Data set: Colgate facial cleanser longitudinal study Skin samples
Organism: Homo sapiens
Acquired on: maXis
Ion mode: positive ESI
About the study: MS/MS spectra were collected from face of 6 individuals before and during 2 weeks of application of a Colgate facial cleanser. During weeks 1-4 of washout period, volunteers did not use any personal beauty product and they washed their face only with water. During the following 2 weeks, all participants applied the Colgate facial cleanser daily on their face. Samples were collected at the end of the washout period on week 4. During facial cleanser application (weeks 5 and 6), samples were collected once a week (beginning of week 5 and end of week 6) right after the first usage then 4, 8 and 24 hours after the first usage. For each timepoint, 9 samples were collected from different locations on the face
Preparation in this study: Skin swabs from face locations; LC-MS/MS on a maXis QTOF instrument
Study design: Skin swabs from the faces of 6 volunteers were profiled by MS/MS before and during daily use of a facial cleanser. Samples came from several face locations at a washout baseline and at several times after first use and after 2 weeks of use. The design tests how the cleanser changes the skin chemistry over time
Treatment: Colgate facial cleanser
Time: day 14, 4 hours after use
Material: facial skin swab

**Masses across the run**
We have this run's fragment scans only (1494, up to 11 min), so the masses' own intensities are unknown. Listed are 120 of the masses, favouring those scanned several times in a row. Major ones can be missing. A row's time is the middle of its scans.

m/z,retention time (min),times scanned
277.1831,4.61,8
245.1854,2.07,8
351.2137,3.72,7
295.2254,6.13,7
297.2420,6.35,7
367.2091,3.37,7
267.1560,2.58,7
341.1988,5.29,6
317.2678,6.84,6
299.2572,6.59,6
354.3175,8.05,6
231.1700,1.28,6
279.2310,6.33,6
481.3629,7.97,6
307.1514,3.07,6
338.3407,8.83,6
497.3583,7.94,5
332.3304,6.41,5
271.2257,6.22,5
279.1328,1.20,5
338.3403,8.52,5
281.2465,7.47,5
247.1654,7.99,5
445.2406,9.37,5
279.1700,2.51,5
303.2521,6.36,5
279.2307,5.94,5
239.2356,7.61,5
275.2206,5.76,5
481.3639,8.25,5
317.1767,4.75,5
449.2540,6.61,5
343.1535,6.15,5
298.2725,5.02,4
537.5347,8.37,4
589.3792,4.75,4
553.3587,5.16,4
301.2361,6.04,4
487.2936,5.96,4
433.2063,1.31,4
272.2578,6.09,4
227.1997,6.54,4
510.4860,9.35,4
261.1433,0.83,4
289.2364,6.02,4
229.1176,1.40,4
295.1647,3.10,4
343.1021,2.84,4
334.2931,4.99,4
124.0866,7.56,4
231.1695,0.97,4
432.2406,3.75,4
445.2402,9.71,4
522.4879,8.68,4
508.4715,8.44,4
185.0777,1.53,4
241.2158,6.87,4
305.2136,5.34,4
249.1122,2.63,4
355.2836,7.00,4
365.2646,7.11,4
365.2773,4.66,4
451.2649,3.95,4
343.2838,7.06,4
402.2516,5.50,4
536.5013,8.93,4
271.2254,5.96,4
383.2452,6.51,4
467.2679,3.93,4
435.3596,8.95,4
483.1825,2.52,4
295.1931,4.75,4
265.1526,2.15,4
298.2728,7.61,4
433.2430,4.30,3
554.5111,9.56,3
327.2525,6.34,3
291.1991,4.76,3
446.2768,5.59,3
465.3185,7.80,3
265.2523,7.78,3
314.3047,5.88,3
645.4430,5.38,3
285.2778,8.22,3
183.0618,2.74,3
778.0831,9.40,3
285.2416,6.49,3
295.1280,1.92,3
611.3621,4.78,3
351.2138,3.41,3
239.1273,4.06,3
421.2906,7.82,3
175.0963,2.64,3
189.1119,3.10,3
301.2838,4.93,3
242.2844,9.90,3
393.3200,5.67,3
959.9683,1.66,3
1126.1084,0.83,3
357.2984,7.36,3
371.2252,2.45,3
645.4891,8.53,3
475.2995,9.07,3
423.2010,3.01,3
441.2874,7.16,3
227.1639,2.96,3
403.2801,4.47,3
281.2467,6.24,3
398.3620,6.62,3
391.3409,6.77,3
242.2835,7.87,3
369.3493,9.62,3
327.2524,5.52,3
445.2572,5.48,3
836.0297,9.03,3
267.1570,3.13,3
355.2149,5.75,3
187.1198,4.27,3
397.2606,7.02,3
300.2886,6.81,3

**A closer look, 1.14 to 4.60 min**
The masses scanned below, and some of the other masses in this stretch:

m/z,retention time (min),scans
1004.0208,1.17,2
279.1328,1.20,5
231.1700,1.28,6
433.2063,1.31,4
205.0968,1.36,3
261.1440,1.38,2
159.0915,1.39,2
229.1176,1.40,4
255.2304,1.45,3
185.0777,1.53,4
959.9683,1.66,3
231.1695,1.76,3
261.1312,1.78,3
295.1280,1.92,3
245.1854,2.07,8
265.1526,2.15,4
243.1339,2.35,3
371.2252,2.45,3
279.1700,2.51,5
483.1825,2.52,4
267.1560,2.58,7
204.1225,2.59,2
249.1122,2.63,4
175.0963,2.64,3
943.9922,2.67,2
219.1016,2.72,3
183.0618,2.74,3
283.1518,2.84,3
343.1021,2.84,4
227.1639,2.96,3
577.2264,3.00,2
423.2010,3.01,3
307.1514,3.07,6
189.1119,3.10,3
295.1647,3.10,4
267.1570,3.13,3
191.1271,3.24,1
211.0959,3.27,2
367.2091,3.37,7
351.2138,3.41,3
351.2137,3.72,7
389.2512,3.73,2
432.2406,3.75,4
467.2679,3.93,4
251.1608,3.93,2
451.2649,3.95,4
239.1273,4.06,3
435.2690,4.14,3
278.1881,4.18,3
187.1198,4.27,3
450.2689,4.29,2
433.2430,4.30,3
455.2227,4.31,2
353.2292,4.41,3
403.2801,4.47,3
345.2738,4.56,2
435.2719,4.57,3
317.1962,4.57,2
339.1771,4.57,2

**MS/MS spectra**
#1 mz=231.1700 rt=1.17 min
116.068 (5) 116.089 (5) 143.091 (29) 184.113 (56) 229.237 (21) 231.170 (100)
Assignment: Composition C11H23N2O3+; not identified further. This scan alone may not settle the call.

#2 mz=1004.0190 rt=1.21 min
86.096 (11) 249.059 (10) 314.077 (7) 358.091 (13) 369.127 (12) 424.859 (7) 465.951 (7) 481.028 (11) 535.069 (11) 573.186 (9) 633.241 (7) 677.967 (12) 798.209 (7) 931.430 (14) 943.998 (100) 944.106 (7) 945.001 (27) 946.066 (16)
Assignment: Losses from the precursor: C2H4O2 to 943.998. Low-mass fragments fit 86.096 C5H12N+. No confident formula. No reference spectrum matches.

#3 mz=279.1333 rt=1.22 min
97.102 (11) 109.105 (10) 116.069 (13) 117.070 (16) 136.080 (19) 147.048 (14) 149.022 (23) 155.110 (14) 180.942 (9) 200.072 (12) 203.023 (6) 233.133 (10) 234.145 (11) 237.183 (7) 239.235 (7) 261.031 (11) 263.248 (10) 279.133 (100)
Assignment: Tentative composition C14H19N2O4+. This scan alone may not settle the call.

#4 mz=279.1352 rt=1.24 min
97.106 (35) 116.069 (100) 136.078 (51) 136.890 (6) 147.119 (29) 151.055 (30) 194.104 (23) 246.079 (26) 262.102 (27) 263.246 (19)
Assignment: Tentative composition C14H19N2O4+. This scan alone may not settle the call.

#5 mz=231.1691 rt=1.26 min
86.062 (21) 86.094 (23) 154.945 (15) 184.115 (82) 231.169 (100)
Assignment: Composition C11H23N2O3+; not identified further. This scan alone may not settle the call.

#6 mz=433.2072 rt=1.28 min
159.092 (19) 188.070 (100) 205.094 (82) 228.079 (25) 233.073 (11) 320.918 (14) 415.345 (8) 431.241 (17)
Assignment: Tentative composition C21H29N4O6+. (p = 0.63).
Possible structures for C21H28N4O6 [M+H]+ (probability): CC(C)C(N)C(=O)NC(CCC(=O)O)C(=O)NC(Cc1c[nH]c2ccccc12)C(=O)O (4%) | CCC(C)C(NC(=O)C(N)CC(=O)O)C(=O)NC(Cc1c[nH]c2ccccc12)C(=O)O (4%) | CC(C)C(NC(=O)C(N)CCC(=O)O)C(=O)NC(Cc1c[nH]c2ccccc12)C(=O)O (4%) | CCCC(NC(=O)C(N)CCC(=O)O)C(=O)NC(Cc1c[nH]c2ccccc12)C(=O)O (in silico) (3%) | none of these (85%)
Peak formulas, by exact mass: 159.092: C10H11N2+ | 188.070: C11H10NO2+ | 228.079: C17H10N+

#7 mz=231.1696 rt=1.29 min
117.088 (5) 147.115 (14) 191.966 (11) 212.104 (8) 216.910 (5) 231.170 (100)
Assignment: Composition C11H23N2O3+; not identified further. This scan alone may not settle the call.

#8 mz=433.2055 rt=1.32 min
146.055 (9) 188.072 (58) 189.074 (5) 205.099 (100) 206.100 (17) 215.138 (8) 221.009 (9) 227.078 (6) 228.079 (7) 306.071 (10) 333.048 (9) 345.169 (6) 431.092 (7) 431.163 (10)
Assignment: Likely formula C21H28N4O6 ([M+H]+, ion C21H29N4O6+). This scan alone may not settle the call. (p = 0.75).
Peak formulas, by exact mass: 146.055: C4H8N3O3+ | 205.099: C16H13+ | 215.138: C10H19N2O3+ | 228.079: C17H10N+ | 306.071: C13H12N3O6+ loss of C8H17N

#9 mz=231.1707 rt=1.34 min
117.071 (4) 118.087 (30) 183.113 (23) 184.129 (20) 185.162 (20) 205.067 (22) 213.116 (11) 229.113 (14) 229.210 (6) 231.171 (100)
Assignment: Composition C11H23N2O3+; not identified further. This scan alone may not settle the call.

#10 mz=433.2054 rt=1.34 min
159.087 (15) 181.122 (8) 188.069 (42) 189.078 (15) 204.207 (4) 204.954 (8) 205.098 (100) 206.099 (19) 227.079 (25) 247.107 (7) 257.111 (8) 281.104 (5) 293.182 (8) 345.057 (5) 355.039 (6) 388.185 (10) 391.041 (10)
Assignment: Likely formula C21H28N4O6 ([M+H]+, ion C21H29N4O6+). This scan alone may not settle the call. (p = 0.86).
Peak formulas, by exact mass: 159.087: C5H11N4O2+ | 181.122: C11H17O2+ | 188.069: C11H10NO2+ | 189.078: C9H9N4O+ | 205.098: C11H13N2O2+ | 247.107: C13H15N2O3+ loss of C8H14N2O3 | 257.111: C11H17N2O5+ loss of C10H12N2O | 388.185: C20H26N3O5+ loss of CH3NO

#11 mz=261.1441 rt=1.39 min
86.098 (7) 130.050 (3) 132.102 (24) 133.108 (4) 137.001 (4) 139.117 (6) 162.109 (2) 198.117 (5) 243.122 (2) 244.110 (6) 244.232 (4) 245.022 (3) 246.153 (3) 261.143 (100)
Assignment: Likely formula C11H20N2O5 ([M+H]+, ion C11H21N2O5+).

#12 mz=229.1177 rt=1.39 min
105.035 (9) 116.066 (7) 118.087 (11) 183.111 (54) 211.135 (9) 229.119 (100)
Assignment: Composition C10H17N2O4+; not identified further. This scan alone may not settle the call.

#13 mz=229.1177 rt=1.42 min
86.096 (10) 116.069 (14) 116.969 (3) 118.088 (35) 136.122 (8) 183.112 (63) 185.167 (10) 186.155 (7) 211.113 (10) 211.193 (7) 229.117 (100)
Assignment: Likely formula C10H16N2O4 ([M+H]+, ion C10H17N2O4+). (p = 0.85). Likely class: Carboxylic acids and derivatives. This scan alone may not settle the call.
Peak formulas, by exact mass: 86.096: C5H12N+ loss of C5H5NO4 | 116.069: C5H10NO2+ loss of C5H7NO2 | 183.112: C9H15N2O2+ loss of CH2O2 | 229.117: precursor

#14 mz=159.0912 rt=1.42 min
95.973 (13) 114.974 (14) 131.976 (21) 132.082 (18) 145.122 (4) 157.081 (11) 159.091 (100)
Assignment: Tentative composition C10H11N2+. This scan alone may not settle the call.

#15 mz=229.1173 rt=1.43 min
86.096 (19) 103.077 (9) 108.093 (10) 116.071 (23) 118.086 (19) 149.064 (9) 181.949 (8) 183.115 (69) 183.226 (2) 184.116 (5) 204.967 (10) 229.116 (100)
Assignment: Composition C10H17N2O4+; not identified further. This scan alone may not settle the call.

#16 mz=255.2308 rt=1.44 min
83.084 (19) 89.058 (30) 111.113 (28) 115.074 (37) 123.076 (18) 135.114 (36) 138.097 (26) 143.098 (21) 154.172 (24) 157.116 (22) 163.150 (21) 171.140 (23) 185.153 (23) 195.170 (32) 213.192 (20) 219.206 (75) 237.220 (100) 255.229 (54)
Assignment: Losses from the precursor: H2O to 237.220. Low-mass fragments fit 83.084 C6H11+. No confident formula. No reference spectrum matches.

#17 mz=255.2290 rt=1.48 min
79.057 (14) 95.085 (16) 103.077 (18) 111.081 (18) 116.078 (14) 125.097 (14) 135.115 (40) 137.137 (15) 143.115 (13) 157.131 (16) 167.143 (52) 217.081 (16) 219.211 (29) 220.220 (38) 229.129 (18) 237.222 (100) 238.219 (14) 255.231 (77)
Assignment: Likely formula C16H30O2 ([M+H]+, ion C16H31O2+). (p = 0.84). Likely class: Lactones. This scan alone may not settle the call.
Peak formulas, by exact mass: 95.085: C7H11+ loss of C9H20O2 | 111.081: C7H11O+ loss of C9H20O | 125.097: C8H13O+ loss of C8H18O | 167.143: C11H19O+ loss of C5H12O | 219.211: C16H27+ loss of 2 H2O | 237.222: C16H29O+ loss of H2O | 255.231: precursor

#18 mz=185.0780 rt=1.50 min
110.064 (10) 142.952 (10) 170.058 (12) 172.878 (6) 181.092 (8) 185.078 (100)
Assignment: Composition C7H14NaO4+; not identified further. Another ion of the same compound would help confirm this.

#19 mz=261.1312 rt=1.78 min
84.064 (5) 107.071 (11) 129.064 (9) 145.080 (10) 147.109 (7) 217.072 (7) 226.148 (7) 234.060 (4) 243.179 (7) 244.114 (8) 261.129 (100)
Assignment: Composition C10H22NaO6+; not identified further. Another ion of the same compound would help confirm this.

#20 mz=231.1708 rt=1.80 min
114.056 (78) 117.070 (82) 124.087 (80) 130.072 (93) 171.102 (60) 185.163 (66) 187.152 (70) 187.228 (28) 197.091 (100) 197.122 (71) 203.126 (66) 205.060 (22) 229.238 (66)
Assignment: Low-mass fragments fit 114.056 C5H8NO2+. No confident formula. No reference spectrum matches.

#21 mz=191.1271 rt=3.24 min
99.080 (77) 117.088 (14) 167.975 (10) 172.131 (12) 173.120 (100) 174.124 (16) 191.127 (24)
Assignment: Tentative composition C9H19O4+. Another ion of the same compound would help confirm this.

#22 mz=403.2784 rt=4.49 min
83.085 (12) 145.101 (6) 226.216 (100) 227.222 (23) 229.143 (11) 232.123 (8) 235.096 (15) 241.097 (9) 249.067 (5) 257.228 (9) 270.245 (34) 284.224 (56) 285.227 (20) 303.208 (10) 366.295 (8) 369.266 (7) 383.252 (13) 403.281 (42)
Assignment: Tentative composition C20H39N2O6+. (p = 0.53).
Possible structures for C20H38N2O6 [M+H]+ (probability): CCCCCCCCCCCC(=O)NCCN(CCOCC(=O)O)CC(=O)O (46%) | none of these (54%)
Peak formulas, by exact mass: 83.085: C6H11+ | 145.101: C11H13+ | 226.216: C14H28NO+ loss of C6H11NO5 | 229.143: C12H21O4+ loss of C8H18N2O2 | 257.228: C19H29+ | 303.208: C18H27N2O2+ | 403.281: precursor

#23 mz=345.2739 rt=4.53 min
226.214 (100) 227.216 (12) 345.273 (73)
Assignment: [M+H]+ of C18H36N2O4; probably CCCCCCCCCCCC(=O)NCCN(CCO)CC(=O)O or a near isomer. (p = 0.70). Likely class: Carboxylic acids and derivatives.
Peak formulas, by exact mass: 226.214: C14H28NO+ loss of C4H9NO3 | 345.273: precursor

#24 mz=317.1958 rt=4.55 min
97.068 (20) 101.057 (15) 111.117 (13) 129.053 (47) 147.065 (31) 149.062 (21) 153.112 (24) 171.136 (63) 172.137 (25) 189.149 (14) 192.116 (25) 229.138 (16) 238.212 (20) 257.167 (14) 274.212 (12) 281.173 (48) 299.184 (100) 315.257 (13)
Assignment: Tentative composition C16H29O6+.

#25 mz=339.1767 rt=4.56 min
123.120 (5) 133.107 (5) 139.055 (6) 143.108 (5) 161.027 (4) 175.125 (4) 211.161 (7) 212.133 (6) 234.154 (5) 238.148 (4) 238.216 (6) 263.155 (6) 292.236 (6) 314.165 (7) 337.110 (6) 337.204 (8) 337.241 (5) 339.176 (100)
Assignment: Composition C16H28NaO6+; not identified further. Another ion of the same compound would help confirm this.

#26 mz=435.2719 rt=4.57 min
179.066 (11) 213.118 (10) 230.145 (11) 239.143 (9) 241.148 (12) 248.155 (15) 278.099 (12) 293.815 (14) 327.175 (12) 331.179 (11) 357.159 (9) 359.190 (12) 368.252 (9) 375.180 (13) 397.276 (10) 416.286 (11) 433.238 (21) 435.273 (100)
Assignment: Tentative composition C25H39O6+. This scan alone may not settle the call. Much of the strong signal is not assigned to this ion.

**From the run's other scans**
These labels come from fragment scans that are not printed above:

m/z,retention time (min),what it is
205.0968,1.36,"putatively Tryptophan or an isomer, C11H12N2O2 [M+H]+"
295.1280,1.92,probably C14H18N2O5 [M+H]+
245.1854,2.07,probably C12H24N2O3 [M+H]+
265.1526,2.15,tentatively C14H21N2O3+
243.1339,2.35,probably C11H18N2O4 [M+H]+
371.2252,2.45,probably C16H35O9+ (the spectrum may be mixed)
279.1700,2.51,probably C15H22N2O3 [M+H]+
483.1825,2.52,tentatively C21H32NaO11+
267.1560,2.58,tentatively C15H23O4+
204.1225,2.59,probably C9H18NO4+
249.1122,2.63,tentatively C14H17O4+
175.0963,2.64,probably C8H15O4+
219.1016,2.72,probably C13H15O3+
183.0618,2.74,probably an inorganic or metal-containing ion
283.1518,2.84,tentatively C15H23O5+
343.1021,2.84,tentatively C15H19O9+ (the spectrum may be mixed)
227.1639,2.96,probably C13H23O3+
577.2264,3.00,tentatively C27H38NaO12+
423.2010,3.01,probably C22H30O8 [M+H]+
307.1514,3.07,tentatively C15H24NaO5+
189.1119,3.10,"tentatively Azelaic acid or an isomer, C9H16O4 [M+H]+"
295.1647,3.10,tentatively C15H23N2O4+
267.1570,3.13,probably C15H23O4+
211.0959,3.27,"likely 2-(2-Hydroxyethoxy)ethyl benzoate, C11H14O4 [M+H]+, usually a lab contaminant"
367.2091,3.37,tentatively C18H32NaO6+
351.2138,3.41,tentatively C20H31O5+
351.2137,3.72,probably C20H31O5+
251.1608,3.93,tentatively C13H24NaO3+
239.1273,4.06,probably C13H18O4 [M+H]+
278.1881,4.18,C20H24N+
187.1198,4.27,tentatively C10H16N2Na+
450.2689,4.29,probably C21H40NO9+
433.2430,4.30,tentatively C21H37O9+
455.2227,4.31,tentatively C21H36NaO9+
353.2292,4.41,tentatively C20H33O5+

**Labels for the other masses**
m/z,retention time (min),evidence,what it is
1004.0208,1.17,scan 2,not assigned
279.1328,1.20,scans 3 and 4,tentatively C14H19N2O4+
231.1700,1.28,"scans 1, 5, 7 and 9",probably C11H23N2O3+
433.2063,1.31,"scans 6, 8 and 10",probably C21H28N4O6 [M+H]+
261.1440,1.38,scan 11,probably C11H20N2O5 [M+H]+
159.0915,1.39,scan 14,tentatively C10H11N2+
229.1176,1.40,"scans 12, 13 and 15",probably C10H16N2O4 [M+H]+
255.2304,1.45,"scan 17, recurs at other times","probably C16H30O2 [M+H]+ (perhaps background, or a peak's tail)"
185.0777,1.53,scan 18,probably C7H14NaO4+
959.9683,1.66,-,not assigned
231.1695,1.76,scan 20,not assigned
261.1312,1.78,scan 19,probably C10H22NaO6+
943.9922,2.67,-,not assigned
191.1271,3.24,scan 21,tentatively C9H19O4+
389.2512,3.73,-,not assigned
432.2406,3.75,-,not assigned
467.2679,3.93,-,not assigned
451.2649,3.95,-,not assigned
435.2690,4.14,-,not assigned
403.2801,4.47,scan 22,tentatively C20H39N2O6+
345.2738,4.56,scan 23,"likely CCCCCCCCCCCC(=O)NCCN(CCO)CC(=O)O or an isomer, C18H36N2O4 [M+H]+, usually a lab contaminant"
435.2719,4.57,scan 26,tentatively C25H39O6+ (the spectrum may be mixed)
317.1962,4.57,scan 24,tentatively C16H29O6+
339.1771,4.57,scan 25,probably C16H28NaO6+